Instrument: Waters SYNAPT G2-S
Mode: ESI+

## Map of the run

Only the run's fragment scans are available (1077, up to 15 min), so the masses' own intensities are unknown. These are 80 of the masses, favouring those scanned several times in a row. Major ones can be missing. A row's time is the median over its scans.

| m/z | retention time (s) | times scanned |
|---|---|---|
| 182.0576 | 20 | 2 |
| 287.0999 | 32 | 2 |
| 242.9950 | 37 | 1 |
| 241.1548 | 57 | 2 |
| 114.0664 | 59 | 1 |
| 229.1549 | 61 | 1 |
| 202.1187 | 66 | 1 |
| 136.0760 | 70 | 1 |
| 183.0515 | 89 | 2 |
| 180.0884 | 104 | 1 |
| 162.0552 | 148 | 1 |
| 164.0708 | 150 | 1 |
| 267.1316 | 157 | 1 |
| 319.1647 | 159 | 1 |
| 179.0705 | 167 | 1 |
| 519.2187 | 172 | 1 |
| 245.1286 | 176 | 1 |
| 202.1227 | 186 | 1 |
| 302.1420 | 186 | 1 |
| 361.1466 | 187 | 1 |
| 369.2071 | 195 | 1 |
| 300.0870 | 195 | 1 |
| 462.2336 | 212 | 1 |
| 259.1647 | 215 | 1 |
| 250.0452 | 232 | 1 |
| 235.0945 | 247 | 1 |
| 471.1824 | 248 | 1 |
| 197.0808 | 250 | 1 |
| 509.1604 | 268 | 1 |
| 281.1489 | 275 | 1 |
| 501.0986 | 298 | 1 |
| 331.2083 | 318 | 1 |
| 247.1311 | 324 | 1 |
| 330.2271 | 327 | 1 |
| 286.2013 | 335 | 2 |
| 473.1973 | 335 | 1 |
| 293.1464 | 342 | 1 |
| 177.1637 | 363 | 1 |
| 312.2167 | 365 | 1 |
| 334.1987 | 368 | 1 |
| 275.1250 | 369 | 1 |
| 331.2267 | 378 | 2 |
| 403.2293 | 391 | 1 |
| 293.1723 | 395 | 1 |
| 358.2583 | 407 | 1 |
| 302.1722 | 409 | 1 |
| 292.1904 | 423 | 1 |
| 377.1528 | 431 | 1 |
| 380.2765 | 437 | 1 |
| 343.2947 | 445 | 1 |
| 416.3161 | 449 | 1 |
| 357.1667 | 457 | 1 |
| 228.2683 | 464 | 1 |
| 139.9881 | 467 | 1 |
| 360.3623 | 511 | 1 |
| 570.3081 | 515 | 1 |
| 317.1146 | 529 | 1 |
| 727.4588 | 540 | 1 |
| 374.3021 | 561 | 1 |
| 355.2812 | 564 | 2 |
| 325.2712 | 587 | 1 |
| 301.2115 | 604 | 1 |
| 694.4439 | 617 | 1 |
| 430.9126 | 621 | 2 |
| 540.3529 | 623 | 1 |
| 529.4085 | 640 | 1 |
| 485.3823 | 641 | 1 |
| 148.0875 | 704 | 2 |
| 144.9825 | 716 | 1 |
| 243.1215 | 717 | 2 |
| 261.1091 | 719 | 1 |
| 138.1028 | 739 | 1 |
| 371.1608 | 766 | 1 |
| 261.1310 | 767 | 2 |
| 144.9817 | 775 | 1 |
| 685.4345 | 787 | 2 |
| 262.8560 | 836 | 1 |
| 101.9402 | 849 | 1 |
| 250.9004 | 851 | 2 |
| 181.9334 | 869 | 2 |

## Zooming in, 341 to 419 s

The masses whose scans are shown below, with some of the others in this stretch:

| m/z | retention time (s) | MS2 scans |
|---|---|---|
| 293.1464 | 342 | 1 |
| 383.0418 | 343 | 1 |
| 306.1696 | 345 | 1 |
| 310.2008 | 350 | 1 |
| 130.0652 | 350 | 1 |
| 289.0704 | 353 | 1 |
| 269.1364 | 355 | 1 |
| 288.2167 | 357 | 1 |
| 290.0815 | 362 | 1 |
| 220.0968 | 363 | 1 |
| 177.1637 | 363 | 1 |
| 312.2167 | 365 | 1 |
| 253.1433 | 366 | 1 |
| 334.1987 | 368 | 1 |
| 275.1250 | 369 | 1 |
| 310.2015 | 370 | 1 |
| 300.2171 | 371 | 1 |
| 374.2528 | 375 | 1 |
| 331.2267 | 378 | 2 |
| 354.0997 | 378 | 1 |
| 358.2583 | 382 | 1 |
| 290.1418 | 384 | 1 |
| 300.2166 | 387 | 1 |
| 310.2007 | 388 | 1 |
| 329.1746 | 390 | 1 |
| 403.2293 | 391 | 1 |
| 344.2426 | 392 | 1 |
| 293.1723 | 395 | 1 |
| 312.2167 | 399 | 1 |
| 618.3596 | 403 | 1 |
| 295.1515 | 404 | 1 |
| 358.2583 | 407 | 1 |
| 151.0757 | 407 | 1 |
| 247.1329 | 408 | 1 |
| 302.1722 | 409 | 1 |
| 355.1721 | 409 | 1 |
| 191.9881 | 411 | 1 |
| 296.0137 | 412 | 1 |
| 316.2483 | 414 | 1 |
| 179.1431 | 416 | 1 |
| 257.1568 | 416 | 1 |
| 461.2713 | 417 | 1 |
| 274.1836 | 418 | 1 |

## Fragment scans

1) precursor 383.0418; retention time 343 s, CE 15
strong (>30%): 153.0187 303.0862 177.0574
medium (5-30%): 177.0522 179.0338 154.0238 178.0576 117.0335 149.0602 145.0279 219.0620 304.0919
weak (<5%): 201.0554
C16H15O9S+; most likely C16H14O9S as [M+H]+. No structure assigned.
Possible structures for C16H14O9S [M+H]+ (probability):
  Hesperetin 7-sulfate, COc1ccc(C2CC(=O)c3c(O)cc(OS(=O)(=O)O)cc3O2)cc1O 9%
  COc1cc(C2CC(=O)c3c(O)cc(OS(=O)(=O)O)cc3O2)ccc1O 4%
  other 87%
Annotated peaks:
  117.0335: C8H5O+
  145.0279: C9H5O2+
  149.0602: C9H9O2+
  153.0187: C7H5O4+
  179.0338: C9H7O4+
  201.0554: C12H9O3+
  303.0862: C16H15O6+

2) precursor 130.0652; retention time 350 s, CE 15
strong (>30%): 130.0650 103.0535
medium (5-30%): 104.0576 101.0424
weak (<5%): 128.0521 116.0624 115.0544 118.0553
Ion formula C9H8N+; adduct and structure open.
Annotated peaks:
  103.0535: C8H7+
  130.0650: C9H8N+ (precursor)

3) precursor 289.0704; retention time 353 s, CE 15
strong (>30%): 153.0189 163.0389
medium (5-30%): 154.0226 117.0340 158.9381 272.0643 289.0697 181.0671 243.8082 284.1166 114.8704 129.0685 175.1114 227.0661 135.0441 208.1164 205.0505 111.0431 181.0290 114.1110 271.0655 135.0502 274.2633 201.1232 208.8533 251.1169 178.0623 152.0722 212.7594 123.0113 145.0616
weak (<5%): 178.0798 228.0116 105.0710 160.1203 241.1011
Ion formula C15H13O6+; adduct and structure open.
Possible structures for C15H12O6 [M+H]+ (probability):
  Okanin, O=C(C=Cc1ccc(O)c(O)c1)c1ccc(O)c(O)c1O 14%
  2',3,4,4',6'-pentahydroxychalcone, O=C(C=Cc1ccc(O)c(O)c1)c1c(O)cc(O)cc1O 4%
  other 82%
Annotated peaks:
  105.0710: C8H9+
  111.0431: C6H7O2+
  117.0340: C8H5O+
  135.0441: C8H7O2+
  153.0189: C7H5O4+
  163.0389: C9H7O3+
  205.0505: C11H9O4+
  289.0697: C15H13O6+ (precursor)

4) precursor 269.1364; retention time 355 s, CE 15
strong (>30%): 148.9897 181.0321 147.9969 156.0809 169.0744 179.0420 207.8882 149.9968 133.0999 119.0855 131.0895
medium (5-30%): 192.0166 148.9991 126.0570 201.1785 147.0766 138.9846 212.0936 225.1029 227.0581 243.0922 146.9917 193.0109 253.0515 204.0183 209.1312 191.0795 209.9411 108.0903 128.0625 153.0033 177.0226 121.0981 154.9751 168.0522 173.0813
Small ions: 156.0809 C11H10N+, 119.0855 C9H11+.

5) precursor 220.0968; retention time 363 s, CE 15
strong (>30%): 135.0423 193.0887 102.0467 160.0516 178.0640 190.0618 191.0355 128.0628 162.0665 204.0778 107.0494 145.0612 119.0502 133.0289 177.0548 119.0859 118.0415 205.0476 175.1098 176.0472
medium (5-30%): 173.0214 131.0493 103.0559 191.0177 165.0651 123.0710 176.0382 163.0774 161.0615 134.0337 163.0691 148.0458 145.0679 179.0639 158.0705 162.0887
Best ion formula, uncertain: C12H14NO3+. Much of the strong signal is not assigned to this ion. The spectrum may be mixed.

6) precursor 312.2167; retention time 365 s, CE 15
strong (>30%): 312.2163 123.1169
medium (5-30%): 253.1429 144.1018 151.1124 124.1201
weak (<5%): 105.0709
Ion formula C17H30NO4+; adduct and structure open.
Possible structures for C17H29NO4 [M+H]+ (probability):
  CC(C)=CCCC(C)=CC(=O)OC(CC(=O)[O-])C[N+](C)(C)C 23%
  other 77%
Annotated peaks:
  105.0709: C8H9+
  123.1169: C9H15+
  144.1018: C7H14NO2+
  151.1124: C10H15O+
  253.1429: C14H21O4+
  312.2163: C17H30NO4+ (precursor)

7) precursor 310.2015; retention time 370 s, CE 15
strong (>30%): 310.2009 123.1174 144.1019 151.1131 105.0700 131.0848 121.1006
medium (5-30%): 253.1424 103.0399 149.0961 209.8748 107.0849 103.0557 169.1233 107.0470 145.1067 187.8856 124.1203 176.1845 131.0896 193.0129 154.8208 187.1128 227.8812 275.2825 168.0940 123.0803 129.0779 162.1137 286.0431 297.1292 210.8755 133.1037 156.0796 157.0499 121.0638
Ion formula C17H28NO4+; adduct and structure open.
Annotated peaks:
  103.0399: C4H7O3+
  103.0557: C8H7+
  105.0700: C8H9+
  107.0849: C8H11+
  121.0638: C8H9O+
  121.1006: C9H13+
  123.0803: C8H11O+
  123.1174: C9H15+
  131.0848: C10H11+
  144.1019: C7H14NO2+
  149.0961: C10H13O+
  151.1131: C10H15O+
  156.0796: C11H10N+
  157.0499: C7H9O4+
  162.1137: C7H16NO3+
  169.1233: C10H17O2+
  253.1424: C14H21O4+
  310.2009: C17H28NO4+ (precursor)

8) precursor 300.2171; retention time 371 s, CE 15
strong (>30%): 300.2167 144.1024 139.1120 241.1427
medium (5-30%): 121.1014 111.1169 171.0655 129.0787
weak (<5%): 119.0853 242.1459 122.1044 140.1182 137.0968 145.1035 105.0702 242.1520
Ion formula C16H30NO4+; adduct and structure open. Class: Fatty Acyls.
Annotated peaks:
  105.0702: C8H9+
  111.1169: C8H15+
  119.0853: C9H11+
  121.1014: C9H13+
  137.0968: C9H13O+
  139.1120: C9H15O+
  144.1024: C7H14NO2+
  171.0655: C8H11O4+
  241.1427: C13H21O4+
  300.2167: C16H30NO4+ (precursor)

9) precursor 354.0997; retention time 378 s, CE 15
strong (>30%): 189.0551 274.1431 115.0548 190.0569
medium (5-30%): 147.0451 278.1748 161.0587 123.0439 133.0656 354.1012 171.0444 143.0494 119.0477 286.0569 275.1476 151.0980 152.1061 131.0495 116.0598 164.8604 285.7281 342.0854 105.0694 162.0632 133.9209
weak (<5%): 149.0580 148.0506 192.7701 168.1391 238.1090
C16H20NO6S+; most likely C16H19NO6S as [M+H]+. No structure assigned.
Possible structures for C16H19NO6S [M+H]+ (probability):
  O=C(C=CC=Cc1ccc(O)c(OS(=O)(=O)O)c1)N1CCCCC1 (in silico) 8%
  O=C(C=CC=Cc1ccc(OS(=O)(=O)O)c(O)c1)N1CCCCC1 (in silico) 7%
  other 85%
Annotated peaks:
  105.0694: C8H9+
  115.0548: C9H7+
  123.0439: C7H7O2+
  131.0495: C9H7O+
  133.0656: C9H9O+
  143.0494: C10H7O+
  147.0451: C9H7O2+
  151.0980: C6H15O4+
  152.1061: C9H14NO+
  161.0587: C10H9O2+
  171.0444: C11H7O2+
  189.0551: C11H9O3+
  238.1090: C12H16NO4+
  274.1431: C16H20NO3+
  354.1012: C16H20NO6S+ (precursor)

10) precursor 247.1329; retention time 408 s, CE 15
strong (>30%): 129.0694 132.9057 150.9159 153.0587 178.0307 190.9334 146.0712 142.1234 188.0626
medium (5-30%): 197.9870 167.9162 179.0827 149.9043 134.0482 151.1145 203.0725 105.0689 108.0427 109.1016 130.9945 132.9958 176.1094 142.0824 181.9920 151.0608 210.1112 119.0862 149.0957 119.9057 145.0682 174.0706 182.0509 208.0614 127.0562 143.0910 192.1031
Best ion formula, uncertain: C15H19O3+. Much of the strong signal is not assigned to this ion.

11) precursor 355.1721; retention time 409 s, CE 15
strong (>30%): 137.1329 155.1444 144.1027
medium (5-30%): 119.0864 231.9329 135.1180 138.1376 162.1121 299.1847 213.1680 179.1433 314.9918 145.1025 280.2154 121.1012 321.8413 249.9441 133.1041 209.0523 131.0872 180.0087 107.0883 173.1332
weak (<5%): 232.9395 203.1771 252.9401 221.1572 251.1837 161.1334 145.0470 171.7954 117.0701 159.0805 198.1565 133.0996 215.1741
C16H28NaO7+; most likely C16H28O7 as [M+Na]+. No structure assigned. A better scan would help confirm this. The spectrum may be mixed.
Possible structures for C16H28O7 [M+Na]+ (probability):
  CC1CCC(C(C)C)C(OC2OC(C(=O)O)C(O)C(O)C2O)C1 23%
  other 77%
Annotated peaks:
  117.0701: C9H9+
  119.0864: C9H11+
  121.1012: C9H13+
  135.1180: C10H15+
  137.1329: C10H17+
  145.0470: C4H10NaO4+
  145.1025: C11H13+
  155.1444: C10H19O+
  159.0805: C11H11O+
  161.1334: C12H17+
  173.1332: C13H17+
  179.1433: C12H19O+
  251.1837: C12H27O5+

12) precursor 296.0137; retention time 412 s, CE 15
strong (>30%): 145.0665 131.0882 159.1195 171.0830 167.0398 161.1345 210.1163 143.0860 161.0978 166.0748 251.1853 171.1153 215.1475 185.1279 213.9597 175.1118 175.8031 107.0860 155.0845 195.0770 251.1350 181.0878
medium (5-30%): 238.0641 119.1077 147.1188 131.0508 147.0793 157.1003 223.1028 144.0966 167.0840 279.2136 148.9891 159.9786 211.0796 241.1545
Unassigned.

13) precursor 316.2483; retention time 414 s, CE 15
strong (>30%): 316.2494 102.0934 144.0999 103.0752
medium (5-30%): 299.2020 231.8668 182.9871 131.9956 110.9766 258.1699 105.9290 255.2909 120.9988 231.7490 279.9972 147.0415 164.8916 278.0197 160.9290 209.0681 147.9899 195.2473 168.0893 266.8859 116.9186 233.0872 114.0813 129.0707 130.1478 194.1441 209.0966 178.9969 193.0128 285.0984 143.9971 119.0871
Best ion formula, uncertain: C17H34NO4+. A better scan would help confirm this. Much of the strong signal is not assigned to this ion.

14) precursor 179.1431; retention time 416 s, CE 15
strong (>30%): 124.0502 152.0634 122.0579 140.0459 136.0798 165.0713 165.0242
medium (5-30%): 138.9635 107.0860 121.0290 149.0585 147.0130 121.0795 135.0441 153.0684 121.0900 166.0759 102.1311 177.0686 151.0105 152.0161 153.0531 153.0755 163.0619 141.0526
Best ion formula, uncertain: C12H19O+. This ion alone may not settle the call. Much of the strong signal is not assigned to this ion.

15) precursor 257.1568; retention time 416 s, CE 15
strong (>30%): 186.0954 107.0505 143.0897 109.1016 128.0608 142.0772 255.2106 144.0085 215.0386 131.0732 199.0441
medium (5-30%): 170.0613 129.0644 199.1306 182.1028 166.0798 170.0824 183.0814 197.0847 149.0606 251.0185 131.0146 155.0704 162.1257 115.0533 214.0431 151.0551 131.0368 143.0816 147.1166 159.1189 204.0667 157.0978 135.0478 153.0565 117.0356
Small ions: 109.1016 C8H13+, 107.0505 C7H7O+.

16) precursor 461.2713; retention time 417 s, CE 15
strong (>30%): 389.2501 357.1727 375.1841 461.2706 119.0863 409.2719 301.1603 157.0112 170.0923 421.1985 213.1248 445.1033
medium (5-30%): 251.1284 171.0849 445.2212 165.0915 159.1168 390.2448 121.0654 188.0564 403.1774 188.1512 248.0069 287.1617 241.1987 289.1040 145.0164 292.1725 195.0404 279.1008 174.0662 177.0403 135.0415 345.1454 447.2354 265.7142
Best ion formula, uncertain: C21H42NaO9+. A better scan would help confirm this.

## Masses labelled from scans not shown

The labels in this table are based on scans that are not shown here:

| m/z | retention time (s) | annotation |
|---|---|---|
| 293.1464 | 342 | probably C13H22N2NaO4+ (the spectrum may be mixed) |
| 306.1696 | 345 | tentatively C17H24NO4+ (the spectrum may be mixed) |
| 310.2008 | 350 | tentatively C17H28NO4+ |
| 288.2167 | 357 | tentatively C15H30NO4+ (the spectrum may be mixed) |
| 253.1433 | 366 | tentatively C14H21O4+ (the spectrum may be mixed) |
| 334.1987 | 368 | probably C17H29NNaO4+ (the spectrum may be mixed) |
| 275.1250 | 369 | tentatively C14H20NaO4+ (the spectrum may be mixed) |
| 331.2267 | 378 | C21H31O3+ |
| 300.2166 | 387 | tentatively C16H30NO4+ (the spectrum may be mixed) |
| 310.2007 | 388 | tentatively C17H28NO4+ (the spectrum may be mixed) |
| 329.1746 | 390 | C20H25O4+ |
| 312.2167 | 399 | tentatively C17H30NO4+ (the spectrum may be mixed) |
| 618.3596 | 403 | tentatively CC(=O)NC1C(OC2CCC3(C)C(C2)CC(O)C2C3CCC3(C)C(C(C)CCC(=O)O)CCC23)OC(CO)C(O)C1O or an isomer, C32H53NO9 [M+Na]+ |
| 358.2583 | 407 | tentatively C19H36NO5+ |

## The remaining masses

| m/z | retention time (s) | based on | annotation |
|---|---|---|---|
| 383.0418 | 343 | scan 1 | probably C16H14O9S [M+H]+ |
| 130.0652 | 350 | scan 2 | C9H8N+ |
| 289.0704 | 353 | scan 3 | C15H13O6+ |
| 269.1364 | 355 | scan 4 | unknown |
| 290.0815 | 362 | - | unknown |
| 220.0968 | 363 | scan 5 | tentatively C12H14NO3+ (the spectrum may be mixed) |
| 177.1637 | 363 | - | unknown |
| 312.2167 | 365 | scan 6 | C17H30NO4+ |
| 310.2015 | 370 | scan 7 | C17H28NO4+ |
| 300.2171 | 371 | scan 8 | C16H30NO4+ |
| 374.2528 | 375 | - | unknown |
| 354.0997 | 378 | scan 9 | probably C16H19NO6S [M+H]+ |
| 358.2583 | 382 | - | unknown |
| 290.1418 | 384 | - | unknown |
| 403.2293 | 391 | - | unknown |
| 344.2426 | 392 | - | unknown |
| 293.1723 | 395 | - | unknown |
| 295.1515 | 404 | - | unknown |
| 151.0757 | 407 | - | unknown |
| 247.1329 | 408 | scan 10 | tentatively C15H19O3+ (the spectrum may be mixed) |
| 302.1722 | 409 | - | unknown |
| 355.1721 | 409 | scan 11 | probably C16H28O7 [M+Na]+ (the spectrum may be mixed) |
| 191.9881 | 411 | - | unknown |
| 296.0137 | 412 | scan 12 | unknown |
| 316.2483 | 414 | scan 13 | tentatively C17H34NO4+ (the spectrum may be mixed) |
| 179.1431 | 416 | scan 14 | tentatively C12H19O+ (the spectrum may be mixed) |
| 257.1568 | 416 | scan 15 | unknown |
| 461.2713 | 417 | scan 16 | tentatively C21H42NaO9+ |
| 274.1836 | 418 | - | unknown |